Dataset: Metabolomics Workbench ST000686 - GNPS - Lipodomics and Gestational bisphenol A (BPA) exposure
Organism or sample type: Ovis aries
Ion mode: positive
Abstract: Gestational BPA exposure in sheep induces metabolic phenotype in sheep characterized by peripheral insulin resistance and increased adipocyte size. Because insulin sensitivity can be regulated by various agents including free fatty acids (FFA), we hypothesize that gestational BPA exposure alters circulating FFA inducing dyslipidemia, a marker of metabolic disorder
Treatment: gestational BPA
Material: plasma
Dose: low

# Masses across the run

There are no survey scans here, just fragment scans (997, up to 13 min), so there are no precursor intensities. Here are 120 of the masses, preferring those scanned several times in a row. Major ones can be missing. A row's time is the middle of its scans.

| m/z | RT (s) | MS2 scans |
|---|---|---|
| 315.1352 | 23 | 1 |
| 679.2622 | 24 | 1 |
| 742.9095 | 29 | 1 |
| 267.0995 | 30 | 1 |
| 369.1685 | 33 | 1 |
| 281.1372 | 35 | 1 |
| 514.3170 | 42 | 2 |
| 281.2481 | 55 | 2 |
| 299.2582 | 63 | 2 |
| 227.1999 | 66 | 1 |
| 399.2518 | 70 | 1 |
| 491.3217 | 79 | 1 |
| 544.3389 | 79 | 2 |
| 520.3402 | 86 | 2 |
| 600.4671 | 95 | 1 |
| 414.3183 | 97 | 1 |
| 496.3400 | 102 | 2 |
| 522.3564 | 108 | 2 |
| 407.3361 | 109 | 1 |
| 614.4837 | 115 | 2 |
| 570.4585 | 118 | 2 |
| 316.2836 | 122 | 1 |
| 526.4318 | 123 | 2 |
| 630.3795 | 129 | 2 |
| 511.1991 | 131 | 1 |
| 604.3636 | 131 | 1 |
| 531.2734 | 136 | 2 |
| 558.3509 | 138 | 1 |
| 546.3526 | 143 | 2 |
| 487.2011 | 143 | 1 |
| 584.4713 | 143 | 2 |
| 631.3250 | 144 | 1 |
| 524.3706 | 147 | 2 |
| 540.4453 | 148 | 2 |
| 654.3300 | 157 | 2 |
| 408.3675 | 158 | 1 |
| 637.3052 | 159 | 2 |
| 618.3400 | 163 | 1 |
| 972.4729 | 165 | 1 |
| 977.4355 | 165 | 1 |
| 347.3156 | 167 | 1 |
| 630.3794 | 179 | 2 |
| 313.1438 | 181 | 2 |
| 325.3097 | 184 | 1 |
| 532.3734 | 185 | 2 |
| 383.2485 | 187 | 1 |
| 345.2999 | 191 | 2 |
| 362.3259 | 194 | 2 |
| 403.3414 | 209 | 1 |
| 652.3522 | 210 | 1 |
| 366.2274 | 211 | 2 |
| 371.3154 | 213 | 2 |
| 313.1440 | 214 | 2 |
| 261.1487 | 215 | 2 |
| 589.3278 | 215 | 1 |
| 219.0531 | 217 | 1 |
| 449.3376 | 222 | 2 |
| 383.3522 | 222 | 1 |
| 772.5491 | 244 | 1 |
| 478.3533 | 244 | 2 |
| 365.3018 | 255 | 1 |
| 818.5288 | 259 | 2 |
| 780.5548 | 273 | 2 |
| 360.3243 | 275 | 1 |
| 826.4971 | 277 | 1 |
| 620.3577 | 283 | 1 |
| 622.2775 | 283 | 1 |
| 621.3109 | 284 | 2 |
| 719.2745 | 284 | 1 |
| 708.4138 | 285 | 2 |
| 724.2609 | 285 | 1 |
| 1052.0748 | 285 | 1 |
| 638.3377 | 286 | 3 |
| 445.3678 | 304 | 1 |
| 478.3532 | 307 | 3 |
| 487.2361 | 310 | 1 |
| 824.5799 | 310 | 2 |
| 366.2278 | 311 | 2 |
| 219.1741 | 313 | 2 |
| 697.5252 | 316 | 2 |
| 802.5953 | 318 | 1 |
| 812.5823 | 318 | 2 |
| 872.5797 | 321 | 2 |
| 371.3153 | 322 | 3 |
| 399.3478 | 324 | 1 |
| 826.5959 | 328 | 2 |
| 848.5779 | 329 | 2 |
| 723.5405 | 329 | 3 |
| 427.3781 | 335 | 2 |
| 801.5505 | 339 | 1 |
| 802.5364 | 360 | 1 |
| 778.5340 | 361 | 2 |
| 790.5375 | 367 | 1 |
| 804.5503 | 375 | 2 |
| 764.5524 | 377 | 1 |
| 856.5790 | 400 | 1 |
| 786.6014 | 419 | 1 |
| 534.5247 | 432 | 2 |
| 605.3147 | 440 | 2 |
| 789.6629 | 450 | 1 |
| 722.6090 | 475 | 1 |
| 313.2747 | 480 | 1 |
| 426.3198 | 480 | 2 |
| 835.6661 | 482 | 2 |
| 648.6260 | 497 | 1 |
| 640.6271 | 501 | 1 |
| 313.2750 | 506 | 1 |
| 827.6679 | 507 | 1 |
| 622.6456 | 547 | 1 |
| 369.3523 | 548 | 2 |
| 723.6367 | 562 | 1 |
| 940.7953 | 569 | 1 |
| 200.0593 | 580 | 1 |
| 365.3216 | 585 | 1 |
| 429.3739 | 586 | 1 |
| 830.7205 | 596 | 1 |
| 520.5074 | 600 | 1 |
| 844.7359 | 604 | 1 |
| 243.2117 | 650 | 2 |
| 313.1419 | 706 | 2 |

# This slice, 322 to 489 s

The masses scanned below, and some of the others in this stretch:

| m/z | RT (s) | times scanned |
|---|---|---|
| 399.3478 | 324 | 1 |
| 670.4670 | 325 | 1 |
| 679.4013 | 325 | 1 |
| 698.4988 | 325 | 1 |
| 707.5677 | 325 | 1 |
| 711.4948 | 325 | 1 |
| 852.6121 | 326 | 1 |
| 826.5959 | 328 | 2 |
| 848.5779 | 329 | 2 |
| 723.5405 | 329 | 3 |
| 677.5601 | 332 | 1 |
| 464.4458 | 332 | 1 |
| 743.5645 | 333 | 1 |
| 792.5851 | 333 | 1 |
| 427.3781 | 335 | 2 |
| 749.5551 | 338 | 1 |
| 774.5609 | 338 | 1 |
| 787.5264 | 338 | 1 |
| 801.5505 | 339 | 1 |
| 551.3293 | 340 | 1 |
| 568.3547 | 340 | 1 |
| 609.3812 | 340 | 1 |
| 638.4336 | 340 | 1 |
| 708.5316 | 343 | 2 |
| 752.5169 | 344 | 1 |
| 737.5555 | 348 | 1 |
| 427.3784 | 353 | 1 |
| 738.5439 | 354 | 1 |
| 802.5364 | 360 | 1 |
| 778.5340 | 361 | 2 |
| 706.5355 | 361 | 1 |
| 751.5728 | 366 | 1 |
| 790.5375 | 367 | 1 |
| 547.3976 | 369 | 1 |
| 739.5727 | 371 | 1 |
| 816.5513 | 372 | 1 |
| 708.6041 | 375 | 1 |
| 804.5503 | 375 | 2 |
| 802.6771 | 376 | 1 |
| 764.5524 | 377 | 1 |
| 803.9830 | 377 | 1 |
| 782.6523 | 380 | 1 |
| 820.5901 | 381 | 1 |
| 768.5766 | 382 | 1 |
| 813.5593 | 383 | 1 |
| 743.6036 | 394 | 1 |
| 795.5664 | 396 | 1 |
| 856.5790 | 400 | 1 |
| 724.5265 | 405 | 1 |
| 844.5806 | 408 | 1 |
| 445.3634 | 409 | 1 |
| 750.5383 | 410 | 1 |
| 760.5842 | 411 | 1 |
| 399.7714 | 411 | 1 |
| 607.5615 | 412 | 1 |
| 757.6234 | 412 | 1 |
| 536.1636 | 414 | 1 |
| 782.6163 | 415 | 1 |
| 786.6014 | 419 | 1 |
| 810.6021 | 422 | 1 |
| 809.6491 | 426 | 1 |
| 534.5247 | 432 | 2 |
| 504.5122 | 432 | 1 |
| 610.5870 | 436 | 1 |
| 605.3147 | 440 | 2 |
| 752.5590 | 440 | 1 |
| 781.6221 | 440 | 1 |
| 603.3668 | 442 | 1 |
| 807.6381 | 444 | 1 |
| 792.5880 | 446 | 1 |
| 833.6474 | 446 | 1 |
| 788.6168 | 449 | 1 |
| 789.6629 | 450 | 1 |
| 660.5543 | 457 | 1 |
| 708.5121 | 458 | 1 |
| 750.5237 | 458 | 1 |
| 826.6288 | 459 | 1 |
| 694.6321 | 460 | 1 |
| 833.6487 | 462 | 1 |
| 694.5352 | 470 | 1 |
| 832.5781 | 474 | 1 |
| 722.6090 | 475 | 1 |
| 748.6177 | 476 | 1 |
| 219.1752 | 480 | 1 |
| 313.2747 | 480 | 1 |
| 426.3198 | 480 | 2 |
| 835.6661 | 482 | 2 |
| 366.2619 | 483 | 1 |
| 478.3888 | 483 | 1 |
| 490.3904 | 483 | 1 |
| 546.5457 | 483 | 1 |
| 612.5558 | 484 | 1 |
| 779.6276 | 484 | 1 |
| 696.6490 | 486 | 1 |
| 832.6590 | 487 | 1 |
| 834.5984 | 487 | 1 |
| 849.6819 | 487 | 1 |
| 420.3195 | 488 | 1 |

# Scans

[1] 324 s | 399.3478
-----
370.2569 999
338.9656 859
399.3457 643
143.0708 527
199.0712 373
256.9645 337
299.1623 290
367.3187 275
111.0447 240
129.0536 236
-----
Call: Composition C24H47O4+; not identified further.

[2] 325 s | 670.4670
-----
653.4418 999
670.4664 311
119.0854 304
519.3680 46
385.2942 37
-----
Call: Likely formula C40H60O7 ([M+NH4]+, ion C40H64NO7+).
Annotated peaks: 119.0854: C9H11+ | 519.3680: C31H51O6+ | 653.4418: C40H61O7+ (NH3 lost) | 670.4664: C40H64NO7+ (precursor)

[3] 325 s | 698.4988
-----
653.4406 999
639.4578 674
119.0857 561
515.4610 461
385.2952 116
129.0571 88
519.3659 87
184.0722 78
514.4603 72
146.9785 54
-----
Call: Precursor loses C2H7N to 653.4406. By mass alone: 119.0857 C9H11+. Formula candidates: C42H68NO7+, score 0.29. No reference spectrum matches.

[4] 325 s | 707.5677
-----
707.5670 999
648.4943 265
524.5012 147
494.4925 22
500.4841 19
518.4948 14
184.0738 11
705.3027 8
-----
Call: Precursor loses C3H9N to 648.4943. Formula candidates: C38H80N2O7P+, score 0.14. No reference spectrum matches.

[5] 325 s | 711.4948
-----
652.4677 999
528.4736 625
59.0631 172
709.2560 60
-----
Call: Ion formula probably C42H67N2O7+. Another ion of the same compound would help confirm this.

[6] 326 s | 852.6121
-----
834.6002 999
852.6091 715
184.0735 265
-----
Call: A weak lead: PC 40:5;O, C48H86NO9P, [M+H]+. A better scan would help confirm this.
Annotated peaks: 184.0735: C5H15NO4P+ | 834.6002: C48H85NO8P+ (H2O lost) | 852.6091: C48H87NO9P+ (precursor)

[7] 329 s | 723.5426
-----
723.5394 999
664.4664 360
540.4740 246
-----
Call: A weak lead: SM 34:2;O2, C39H77N2O6P, [M+Na]+.
Annotated peaks: 664.4664: C36H68NNaO6P+ (C3H9N lost) | 723.5394: C39H77N2NaO6P+ (precursor)

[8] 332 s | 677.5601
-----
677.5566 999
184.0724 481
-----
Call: Likely the lipid SM 32:0;O2 (C37H77N2O6P, [M+H]+).
Annotated peaks: 184.0724: C5H15NO4P+ | 677.5566: C37H78N2O6P+ (precursor)

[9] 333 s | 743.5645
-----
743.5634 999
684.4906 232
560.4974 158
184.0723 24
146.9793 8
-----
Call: A weak lead: SM 34:0;O3, C39H81N2O7P, [M+Na]+. Another ion of the same compound would help confirm this.
Annotated peaks: 684.4906: C36H72NNaO7P+ (C3H9N lost) | 743.5634: C39H81N2NaO7P+ (precursor)

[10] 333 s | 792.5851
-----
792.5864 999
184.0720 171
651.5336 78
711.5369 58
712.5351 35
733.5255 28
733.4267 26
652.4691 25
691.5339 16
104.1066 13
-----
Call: Lipid: PC O-38:6 (C46H82NO7P, [M+H]+).
Annotated peaks: 104.1066: C5H14NO+ | 184.0720: C5H15NO4P+ | 652.4691: C37H67NO6P+ | 711.5369: C41H76O7P+ (C5H7N lost) | 792.5864: C46H83NO7P+ (precursor)

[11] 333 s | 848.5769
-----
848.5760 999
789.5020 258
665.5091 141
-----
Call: Likely the lipid PC 38:4;O (C46H84NO9P, [M+Na]+).
Annotated peaks: 789.5020: C43H75NaO9P+ (C3H9N lost) | 848.5760: C46H84NNaO9P+ (precursor)

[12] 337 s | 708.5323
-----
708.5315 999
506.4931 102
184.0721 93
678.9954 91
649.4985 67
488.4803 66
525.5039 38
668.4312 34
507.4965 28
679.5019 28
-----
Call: No formula scored well. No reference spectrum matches.

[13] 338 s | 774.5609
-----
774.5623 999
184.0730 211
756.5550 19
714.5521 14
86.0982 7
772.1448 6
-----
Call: Likely formula C42H80NO9P ([M+H]+, ion C42H81NO9P+). Class: Glycerophospholipids.
Annotated peaks: 184.0730: C5H15NO4P+ | 756.5550: C42H79NO8P+ (H2O lost) | 774.5623: C42H81NO9P+ (precursor)

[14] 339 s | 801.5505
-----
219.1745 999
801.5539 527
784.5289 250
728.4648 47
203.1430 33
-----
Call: [M+NH4]+ of C48H69N3O6; best candidate, uncertain: Irganox 3114, CC(C)(C)c1cc(Cn2c(=O)n(Cc3cc(C(C)(C)C)c(O)c(C(C)(C)C)c3)c(=O)n(Cc3cc(C(C)(C)C)c(O)c(C(C)(C)C)c3)c2=O)cc(C(C)(C)C)c1O. Class: Benzene and substituted derivatives.
Possible structures for C48H69N3O6 [M+NH4]+ (probability): Irganox 3114, CC(C)(C)c1cc(Cn2c(=O)n(Cc3cc(C(C)(C)C)c(O)c(C(C)(C)C)c3)c(=O)n(Cc3cc(C(C)(C)C)c(O)c(C(C)(C)C)c3)c2=O)cc(C(C)(C)C)c1O 0.66 | other 0.34
Annotated peaks: 219.1745: C15H23O+ | 728.4648: C44H62N3O6+ (C4H11N lost) | 784.5289: C48H70N3O6+ (NH3 lost) | 801.5539: C48H73N4O6+ (precursor)

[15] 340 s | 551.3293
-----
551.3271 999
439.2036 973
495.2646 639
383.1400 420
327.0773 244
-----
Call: [M+H]+ of C34H47O4P; best candidate, uncertain: bis(2,4-ditert-butylphenyl) phenyl phosphate, CC(C)(C)c1ccc(OP(=O)(Oc2ccccc2)Oc2ccc(C(C)(C)C)cc2C(C)(C)C)c(C(C)(C)C)c1. Class: Organic phosphoric acids and derivatives.
Possible structures for C34H47O4P [M+H]+ (probability): bis(2,4-ditert-butylphenyl) phenyl phosphate, CC(C)(C)c1ccc(OP(=O)(Oc2ccccc2)Oc2ccc(C(C)(C)C)cc2C(C)(C)C)c(C(C)(C)C)c1 0.55 | other 0.45
Annotated peaks: 327.0773: C18H16O4P+ | 383.1400: C22H24O4P+ | 439.2036: C26H32O4P+ | 495.2646: C30H40O4P+ (C4H8 lost) | 551.3271: C34H48O4P+ (precursor)

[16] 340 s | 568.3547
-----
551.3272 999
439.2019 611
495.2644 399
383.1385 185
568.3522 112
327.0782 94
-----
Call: Comes out with scan 15, and together they fit one molecule, C34H47O4P, as [M+H]+ there and [M+NH4]+ here. That would make the ion C34H51NO4P+.
Possible structures for C34H47O4P [M+NH4]+ (probability): bis(2,4-ditert-butylphenyl) phenyl phosphate, CC(C)(C)c1ccc(OP(=O)(Oc2ccccc2)Oc2ccc(C(C)(C)C)cc2C(C)(C)C)c(C(C)(C)C)c1 0.22 | CC(C)(C)c1ccc(OP(=O)(Oc2ccc(C(C)(C)C)cc2)Oc2ccc(C(C)(C)C)cc2C(C)(C)C)cc1 (in silico) 0.12 | other 0.66
Annotated peaks: 327.0782: C18H16O4P+ | 383.1385: C22H24O4P+ | 439.2019: C26H32O4P+ | 495.2644: C30H40O4P+ (C4H11N lost) | 551.3272: C34H48O4P+ (NH3 lost) | 568.3522: C34H51NO4P+ (precursor)

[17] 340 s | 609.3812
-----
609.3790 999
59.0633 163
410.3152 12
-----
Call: Ion formula probably C36H54N2O4P+. Another ion of the same compound would help confirm this.

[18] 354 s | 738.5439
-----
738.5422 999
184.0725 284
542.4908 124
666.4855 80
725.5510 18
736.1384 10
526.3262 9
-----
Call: [M+H]+ of PC O-34:5, C42H76NO7P (rule-based lipid annotation).
Annotated peaks: 184.0725: C5H15NO4P+ | 542.4908: C36H64NO2+ | 666.4855: C38H69NO6P+ (C4H8O lost) | 738.5422: C42H77NO7P+ (precursor)

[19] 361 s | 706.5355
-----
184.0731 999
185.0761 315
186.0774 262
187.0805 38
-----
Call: Lipid: PC 30:0 (C38H76NO8P, [M+H]+).
Annotated peaks: 184.0731: C5H15NO4P+

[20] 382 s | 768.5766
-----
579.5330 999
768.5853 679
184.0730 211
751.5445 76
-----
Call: Level 4: C40H83NO10P+.
Annotated peaks: 184.0730: C5H15NO4P+ | 579.5330: C37H71O4+ | 751.5445: C40H80O10P+ (NH3 lost)

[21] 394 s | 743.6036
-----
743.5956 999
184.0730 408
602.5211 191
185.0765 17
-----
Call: Fragments are those of a sphingomyelin. Mass fits SM 37:2;O2, C42H83N2O6P, as [M+H]+.
Annotated peaks: 184.0730: C5H15NO4P+

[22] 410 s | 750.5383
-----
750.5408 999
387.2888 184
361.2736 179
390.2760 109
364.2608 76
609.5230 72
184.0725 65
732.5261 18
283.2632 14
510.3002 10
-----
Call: Composition C43H77NO7P+; not identified further. Class: Glycerophospholipids.
Annotated peaks: 184.0725: C5H15NO4P+ | 283.2632: C18H35O2+ | 361.2736: C23H37O3+ | 387.2888: C25H39O3+ | 510.3002: C27H45NO6P+ | 609.5230: C41H69O3+ | 750.5408: C43H77NO7P+ (precursor)

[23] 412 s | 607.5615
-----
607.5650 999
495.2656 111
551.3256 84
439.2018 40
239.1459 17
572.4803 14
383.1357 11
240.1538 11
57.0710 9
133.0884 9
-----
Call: By mass alone: 57.0710 C4H9+. No formula scored well. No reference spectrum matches.

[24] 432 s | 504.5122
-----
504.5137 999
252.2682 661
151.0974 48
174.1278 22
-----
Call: Formula candidates: C34H66NO+, score 0.40. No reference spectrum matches.

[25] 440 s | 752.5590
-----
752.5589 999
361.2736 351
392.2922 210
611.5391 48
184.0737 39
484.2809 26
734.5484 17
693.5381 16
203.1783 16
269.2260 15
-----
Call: Composition C43H79NO7P+; not identified further. Class: Glycerophospholipids.
Annotated peaks: 184.0737: C5H15NO4P+ | 203.1783: C15H23+ | 269.2260: C20H29+ | 361.2736: C23H37O3+ | 484.2809: C25H43NO6P+ | 611.5391: C41H71O3+ | 734.5484: C43H77NO6P+ (H2O lost) | 752.5589: C43H79NO7P+ (precursor)

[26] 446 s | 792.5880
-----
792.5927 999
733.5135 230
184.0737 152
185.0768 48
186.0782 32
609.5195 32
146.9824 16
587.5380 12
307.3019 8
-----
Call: Precursor loses C3H9N to 733.5135. No formula scored well. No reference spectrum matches. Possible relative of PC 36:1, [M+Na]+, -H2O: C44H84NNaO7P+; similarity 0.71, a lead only.

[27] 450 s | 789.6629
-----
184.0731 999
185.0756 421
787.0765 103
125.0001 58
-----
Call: A weak lead: SM 39:2;O2, C44H87N2O6P, [M+NH4]+. What was isolated is the M+1 isotope of that ion.

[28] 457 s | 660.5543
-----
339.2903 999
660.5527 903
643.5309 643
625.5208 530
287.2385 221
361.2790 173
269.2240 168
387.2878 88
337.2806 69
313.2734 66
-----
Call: Composition C41H74NO5+; not identified further.
Annotated peaks: 287.2385: C20H31O+ | 313.2734: C19H37O3+ | 339.2903: C21H39O3+ | 387.2878: C25H39O3+ | 625.5208: C41H69O4+ (H2O + NH3 lost) | 643.5309: C41H71O5+ (NH3 lost) | 660.5527: C41H74NO5+ (precursor)

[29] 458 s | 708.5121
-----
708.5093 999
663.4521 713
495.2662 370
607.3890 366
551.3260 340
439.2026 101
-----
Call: Precursor loses C2H7N to 663.4521. Formula candidates: C37H76NO7P2+, score 0.09. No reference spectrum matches.

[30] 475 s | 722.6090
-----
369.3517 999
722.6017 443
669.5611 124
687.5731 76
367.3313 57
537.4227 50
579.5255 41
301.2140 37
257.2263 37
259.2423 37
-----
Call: Lipid CE 20:4;O2 (C47H76O4, [M+NH4]+); chains and positions are not fixed.
Annotated peaks: 369.3517: C27H45+ | 669.5611: C47H73O2+ (2 H2O + NH3 lost) | 687.5731: C47H75O3+ (H2O + NH3 lost) | 722.6017: C47H80NO4+ (precursor)

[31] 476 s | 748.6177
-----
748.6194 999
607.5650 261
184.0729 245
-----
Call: Ion formula probably C42H87NO7P+. A better scan would help confirm this.
Annotated peaks: 184.0729: C5H15NO4P+ | 607.5650: C39H75O4+ | 748.6194: C42H87NO7P+ (precursor)

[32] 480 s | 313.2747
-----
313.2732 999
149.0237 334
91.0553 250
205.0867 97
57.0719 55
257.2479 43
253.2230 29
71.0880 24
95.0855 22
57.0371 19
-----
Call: By mass alone: 95.0855 C7H11+, 91.0553 C7H7+. Commonly read as 91.0553 (benzyl or tropylium), though other structures fit. No formula scored well. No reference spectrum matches.

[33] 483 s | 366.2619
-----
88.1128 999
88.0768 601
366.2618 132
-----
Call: Ion formula probably C21H36NO4+. A better scan would help confirm this.
Annotated peaks: 88.0768: C4H10NO+ | 88.1128: C5H14N+ | 366.2618: C21H36NO4+ (precursor)

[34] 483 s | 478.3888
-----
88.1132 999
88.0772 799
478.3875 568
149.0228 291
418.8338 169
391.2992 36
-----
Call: Ion formula probably C29H52NO4+.
Annotated peaks: 88.1132: C5H14N+ | 149.0228: C8H5O3+ | 478.3875: C29H52NO4+ (precursor)

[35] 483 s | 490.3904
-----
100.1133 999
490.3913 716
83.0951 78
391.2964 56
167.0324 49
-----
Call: Composition C30H52NO4+; not identified further. A better scan would help confirm this.

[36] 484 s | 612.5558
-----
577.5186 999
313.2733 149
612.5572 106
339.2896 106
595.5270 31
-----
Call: Likely formula C37H70O5 ([M+NH4]+, ion C37H74NO5+). Class: Glycerolipids.
Annotated peaks: 313.2733: C19H37O3+ | 339.2896: C21H39O3+ | 577.5186: C37H69O4+ (H2O + NH3 lost) | 612.5572: C37H74NO5+ (precursor)

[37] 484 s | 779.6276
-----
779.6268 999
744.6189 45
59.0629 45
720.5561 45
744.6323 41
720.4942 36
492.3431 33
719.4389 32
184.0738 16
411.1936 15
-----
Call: Ion formula probably C42H88N2O8P+.

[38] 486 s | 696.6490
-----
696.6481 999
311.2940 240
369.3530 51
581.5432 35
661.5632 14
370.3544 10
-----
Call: Ion formula probably C43H86NO5+.
Possible structures (probability): 2-hydroxyethyl-methyl-bis(2-octadecanoyloxyethyl)azanium, CCCCCCCCCCCCCCCCCC(=O)OCC[N+](C)(CCO)CCOC(=O)CCCCCCCCCCCCCCCCC as [M]+ 0.41 | CCCCCCCCCCCCCCCCCC(=O)OCCN(CCCO)CCOC(=O)CCCCCCCCCCCCCCCCC as [M+H]+ 0.04 | other 0.55
Annotated peaks: 311.2940: C20H39O2+ | 369.3530: C27H45+ | 696.6481: C43H86NO5+ (precursor)

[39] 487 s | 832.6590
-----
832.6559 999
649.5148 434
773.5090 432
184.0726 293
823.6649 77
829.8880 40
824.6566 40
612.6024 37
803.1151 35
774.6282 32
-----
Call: Ion formula probably C48H92NNaO6P+. Another ion of the same compound would help confirm this.
Annotated peaks: 612.6024: C40H79NNaO+ | 832.6559: C48H92NNaO6P+ (precursor)

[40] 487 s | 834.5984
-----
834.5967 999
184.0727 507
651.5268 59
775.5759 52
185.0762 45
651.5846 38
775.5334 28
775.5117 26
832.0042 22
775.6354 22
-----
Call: Likely the lipid PC 40:6 (C48H84NO8P, [M+H]+).
Annotated peaks: 184.0727: C5H15NO4P+ | 651.5846: C41H80O3P+ | 834.5967: C48H85NO8P+ (precursor)

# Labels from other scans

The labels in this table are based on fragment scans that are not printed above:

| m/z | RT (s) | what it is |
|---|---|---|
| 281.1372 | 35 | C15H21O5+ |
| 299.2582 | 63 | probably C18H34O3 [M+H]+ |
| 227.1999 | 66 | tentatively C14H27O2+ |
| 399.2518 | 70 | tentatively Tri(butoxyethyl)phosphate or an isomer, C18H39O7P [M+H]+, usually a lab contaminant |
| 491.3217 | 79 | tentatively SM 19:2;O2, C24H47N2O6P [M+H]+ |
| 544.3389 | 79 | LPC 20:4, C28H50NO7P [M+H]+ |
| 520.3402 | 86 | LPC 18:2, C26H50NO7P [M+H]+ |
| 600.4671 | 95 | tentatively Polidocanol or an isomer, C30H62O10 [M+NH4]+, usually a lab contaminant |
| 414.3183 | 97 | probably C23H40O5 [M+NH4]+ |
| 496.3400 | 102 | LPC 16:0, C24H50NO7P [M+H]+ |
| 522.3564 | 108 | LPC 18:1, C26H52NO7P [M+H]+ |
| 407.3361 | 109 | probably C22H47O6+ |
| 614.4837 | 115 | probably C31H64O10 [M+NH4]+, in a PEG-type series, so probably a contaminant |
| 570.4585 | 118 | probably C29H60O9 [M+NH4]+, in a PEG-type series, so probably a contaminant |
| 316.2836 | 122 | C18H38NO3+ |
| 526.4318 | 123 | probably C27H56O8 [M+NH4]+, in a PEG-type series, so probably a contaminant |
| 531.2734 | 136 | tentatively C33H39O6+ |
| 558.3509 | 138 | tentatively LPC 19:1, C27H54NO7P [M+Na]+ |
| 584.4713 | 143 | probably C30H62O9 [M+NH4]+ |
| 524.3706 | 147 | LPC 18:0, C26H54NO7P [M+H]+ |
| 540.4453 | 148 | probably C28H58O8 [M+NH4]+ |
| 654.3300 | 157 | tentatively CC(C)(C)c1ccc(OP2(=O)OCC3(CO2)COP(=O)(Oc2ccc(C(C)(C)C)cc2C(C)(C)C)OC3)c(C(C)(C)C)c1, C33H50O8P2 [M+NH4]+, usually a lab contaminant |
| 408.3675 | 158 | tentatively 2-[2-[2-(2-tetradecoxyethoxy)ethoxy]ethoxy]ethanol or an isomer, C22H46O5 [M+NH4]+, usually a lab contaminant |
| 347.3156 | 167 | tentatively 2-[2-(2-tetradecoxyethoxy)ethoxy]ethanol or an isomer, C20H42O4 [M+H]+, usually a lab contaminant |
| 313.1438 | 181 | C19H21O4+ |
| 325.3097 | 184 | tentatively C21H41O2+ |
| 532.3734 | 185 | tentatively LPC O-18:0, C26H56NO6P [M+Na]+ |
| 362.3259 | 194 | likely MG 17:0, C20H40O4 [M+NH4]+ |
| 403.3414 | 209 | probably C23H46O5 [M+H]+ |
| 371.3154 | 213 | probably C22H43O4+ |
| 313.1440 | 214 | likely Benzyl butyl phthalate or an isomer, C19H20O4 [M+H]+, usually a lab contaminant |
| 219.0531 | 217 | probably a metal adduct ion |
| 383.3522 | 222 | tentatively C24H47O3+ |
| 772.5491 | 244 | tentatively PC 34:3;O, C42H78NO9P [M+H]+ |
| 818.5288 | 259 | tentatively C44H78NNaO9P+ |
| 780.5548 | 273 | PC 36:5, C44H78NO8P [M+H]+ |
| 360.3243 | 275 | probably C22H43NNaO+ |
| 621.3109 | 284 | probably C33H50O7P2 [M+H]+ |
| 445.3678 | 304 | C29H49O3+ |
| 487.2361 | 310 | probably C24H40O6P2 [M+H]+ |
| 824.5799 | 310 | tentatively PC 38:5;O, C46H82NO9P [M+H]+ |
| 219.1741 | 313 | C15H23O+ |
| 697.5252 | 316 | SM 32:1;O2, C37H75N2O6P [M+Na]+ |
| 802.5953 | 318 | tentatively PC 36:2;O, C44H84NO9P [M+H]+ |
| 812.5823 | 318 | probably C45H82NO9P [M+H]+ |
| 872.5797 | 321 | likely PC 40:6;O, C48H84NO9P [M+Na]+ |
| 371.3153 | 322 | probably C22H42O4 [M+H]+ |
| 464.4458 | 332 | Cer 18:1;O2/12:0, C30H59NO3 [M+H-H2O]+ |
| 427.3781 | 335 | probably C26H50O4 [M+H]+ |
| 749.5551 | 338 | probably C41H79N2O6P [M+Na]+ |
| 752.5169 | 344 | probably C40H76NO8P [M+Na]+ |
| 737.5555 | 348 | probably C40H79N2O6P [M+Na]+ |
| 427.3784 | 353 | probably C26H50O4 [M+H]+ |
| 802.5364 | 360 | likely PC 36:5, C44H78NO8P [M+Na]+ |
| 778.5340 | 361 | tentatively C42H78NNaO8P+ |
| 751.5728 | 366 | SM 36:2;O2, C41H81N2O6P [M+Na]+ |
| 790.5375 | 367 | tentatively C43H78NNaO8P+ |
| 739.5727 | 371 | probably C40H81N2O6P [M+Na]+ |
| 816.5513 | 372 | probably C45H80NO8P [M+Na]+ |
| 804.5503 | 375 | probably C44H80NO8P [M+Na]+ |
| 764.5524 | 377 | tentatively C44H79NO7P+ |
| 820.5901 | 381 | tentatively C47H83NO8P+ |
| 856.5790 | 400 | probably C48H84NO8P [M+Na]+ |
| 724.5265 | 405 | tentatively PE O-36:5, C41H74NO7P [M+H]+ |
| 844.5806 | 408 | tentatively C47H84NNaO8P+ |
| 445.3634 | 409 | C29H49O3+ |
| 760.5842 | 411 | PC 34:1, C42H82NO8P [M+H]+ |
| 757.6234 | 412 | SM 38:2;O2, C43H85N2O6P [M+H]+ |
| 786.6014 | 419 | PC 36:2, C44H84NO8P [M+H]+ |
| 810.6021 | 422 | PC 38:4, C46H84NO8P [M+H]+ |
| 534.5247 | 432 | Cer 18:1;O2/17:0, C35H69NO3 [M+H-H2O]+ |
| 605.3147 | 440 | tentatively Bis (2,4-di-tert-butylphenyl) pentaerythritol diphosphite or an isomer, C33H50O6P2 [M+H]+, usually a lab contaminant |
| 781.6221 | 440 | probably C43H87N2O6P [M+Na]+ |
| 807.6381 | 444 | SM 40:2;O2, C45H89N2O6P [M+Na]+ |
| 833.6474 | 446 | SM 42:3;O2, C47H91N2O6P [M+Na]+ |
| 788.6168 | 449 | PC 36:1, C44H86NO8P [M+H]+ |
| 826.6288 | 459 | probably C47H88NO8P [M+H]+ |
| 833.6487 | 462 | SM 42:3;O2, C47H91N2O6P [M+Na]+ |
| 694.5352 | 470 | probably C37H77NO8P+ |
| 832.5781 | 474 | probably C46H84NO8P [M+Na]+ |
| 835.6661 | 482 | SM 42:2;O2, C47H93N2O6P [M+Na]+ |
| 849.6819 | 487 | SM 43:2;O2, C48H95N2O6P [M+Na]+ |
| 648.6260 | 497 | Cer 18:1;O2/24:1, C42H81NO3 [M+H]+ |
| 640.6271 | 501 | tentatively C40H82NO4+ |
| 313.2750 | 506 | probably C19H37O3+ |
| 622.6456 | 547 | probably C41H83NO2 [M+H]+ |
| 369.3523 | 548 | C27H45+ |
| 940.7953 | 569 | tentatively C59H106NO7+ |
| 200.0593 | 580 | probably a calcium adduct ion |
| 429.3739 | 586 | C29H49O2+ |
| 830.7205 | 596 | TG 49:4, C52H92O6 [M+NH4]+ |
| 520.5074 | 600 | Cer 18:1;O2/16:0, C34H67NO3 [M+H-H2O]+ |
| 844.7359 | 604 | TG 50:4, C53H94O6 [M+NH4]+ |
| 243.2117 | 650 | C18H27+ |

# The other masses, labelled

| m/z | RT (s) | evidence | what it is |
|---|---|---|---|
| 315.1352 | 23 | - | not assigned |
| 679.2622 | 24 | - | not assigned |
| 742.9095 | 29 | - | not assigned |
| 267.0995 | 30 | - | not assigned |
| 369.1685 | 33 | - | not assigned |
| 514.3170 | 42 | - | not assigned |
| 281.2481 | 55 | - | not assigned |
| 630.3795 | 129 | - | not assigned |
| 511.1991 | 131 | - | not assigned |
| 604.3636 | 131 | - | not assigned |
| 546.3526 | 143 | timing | probably [M+Na]+ of the molecule that gives 524.3706 (LPC 18:0) |
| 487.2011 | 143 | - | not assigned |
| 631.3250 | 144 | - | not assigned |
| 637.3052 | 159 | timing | probably [M+H]+ of the molecule that gives 654.3300 (C33H50O8P2), usually a lab contaminant |
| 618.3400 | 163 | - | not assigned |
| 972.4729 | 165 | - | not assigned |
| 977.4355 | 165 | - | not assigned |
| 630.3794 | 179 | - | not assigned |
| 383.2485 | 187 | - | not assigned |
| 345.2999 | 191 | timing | probably [M+H]+ of the molecule that gives 362.3259 (likely MG 17:0) |
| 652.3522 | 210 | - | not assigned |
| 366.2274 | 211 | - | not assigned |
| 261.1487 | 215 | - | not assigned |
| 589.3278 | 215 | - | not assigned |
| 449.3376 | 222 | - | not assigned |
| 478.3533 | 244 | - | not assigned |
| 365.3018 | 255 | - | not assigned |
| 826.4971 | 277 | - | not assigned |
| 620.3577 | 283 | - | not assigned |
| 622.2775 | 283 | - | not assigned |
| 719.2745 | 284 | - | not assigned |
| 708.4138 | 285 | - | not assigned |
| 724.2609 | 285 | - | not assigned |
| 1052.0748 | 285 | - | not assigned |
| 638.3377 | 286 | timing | probably [M+NH4]+ of the molecule that gives 621.3109 (C33H50O7P2) |
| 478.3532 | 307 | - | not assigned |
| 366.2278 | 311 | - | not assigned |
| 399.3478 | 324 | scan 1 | probably C24H47O4+ |
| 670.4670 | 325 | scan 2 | probably C40H60O7 [M+NH4]+ |
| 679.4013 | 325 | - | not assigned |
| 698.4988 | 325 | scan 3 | not assigned |
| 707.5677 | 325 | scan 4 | not assigned |
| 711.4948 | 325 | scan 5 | tentatively C42H67N2O7+ |
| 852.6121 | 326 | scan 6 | tentatively PC 40:5;O, C48H86NO9P [M+H]+ |
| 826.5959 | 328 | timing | probably [M+H]+ of the molecule that gives 848.5779 (likely PC 38:4;O) |
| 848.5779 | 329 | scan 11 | likely PC 38:4;O, C46H84NO9P [M+Na]+ |
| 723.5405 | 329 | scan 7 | tentatively SM 34:2;O2, C39H77N2O6P [M+Na]+ |
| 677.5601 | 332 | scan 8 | likely SM 32:0;O2, C37H77N2O6P [M+H]+ |
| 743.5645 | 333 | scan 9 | tentatively SM 34:0;O3, C39H81N2O7P [M+Na]+ |
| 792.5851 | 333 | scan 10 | PC O-38:6, C46H82NO7P [M+H]+ |
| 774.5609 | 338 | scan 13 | probably C42H80NO9P [M+H]+ |
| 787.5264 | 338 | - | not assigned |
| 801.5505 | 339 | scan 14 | tentatively Irganox 3114, C48H69N3O6 [M+NH4]+, usually a lab contaminant |
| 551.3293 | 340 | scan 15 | tentatively bis(2,4-ditert-butylphenyl) phenyl phosphate, C34H47O4P [M+H]+, usually a lab contaminant |
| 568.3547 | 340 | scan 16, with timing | probably [M+NH4]+ of the molecule that gives 551.3293 (tentatively bis(2,4-ditert-butylphenyl) phenyl phosphate), usually a lab contaminant |
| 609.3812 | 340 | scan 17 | tentatively C36H54N2O4P+ |
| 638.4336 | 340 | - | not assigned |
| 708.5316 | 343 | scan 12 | not assigned |
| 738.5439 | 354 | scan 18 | PC O-34:5, C42H76NO7P [M+H]+ |
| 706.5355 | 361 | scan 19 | PC 30:0, C38H76NO8P [M+H]+ |
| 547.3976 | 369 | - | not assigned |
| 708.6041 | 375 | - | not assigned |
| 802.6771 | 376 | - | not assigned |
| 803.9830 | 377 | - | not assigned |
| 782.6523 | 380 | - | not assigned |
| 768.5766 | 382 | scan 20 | C40H83NO10P+ |
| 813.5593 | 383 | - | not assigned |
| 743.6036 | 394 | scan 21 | SM 37:2;O2, C42H83N2O6P [M+H]+ |
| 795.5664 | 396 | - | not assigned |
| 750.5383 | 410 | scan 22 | C43H77NO7P+ |
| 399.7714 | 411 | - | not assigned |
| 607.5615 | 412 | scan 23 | not assigned |
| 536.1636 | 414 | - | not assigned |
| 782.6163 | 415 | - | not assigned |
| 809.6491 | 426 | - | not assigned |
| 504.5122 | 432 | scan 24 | not assigned |
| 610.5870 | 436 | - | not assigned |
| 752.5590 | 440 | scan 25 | C43H79NO7P+ |
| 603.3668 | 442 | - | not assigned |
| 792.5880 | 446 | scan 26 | not assigned |
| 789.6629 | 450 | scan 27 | perhaps an isotope peak of C44H91N3O6P+ |
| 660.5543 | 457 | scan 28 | C41H74NO5+ |
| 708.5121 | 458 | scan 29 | not assigned |
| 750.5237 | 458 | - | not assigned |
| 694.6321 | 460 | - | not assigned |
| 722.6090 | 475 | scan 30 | CE 20:4;O2, C47H76O4 [M+NH4]+ |
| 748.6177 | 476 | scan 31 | tentatively C42H87NO7P+ |
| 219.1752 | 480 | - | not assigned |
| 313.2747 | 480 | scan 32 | not assigned |
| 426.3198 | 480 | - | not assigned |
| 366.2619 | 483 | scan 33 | tentatively C21H36NO4+ |
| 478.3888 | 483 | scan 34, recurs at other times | tentatively C29H52NO4+ (perhaps background, or a peak's tail) |
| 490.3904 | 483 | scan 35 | probably C30H52NO4+ |
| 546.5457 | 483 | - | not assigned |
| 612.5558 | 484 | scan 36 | probably C37H70O5 [M+NH4]+ |
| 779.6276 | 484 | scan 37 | tentatively C42H88N2O8P+ |
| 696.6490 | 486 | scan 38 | tentatively C43H86NO5+ |
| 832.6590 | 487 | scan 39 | tentatively C48H92NNaO6P+ |
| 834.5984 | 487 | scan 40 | likely PC 40:6, C48H84NO8P [M+H]+ |
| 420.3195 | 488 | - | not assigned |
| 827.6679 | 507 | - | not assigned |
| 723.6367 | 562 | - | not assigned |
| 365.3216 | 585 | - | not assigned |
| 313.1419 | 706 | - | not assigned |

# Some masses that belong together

- At 147 s, 2 masses probably come from one molecule, LPC 18:0 (C26H54NO7P): 524.3706 [M+H]+ and 546.3526 [M+Na]+.
- At 157 s, 2 masses probably come from one molecule, tentatively CC(C)(C)c1ccc(OP2(=O)OCC3(CO2)COP(=O)(Oc2ccc(C(C)(C)C)cc2C(C)(C)C)OC3)c(C(C)(C)C)c1 (C33H50O8P2), usually a lab contaminant: 654.3300 [M+NH4]+ and 637.3052 [M+H]+.
- At 194 s, 2 masses probably come from one molecule, likely MG 17:0 (C20H40O4): 362.3259 [M+NH4]+ and 345.2999 [M+H]+.
- At 284 s, 2 masses probably come from one molecule, C33H50O7P2: 621.3109 [M+H]+ and 638.3377 [M+NH4]+.
- At 329 s, 2 masses probably come from one molecule, likely PC 38:4;O (C46H84NO9P): 848.5779 [M+Na]+ and 826.5959 [M+H]+.
- At 340 s, 2 masses probably come from one molecule, tentatively bis(2,4-ditert-butylphenyl) phenyl phosphate (C34H47O4P), usually a lab contaminant: 551.3293 [M+H]+ and 568.3547 [M+NH4]+.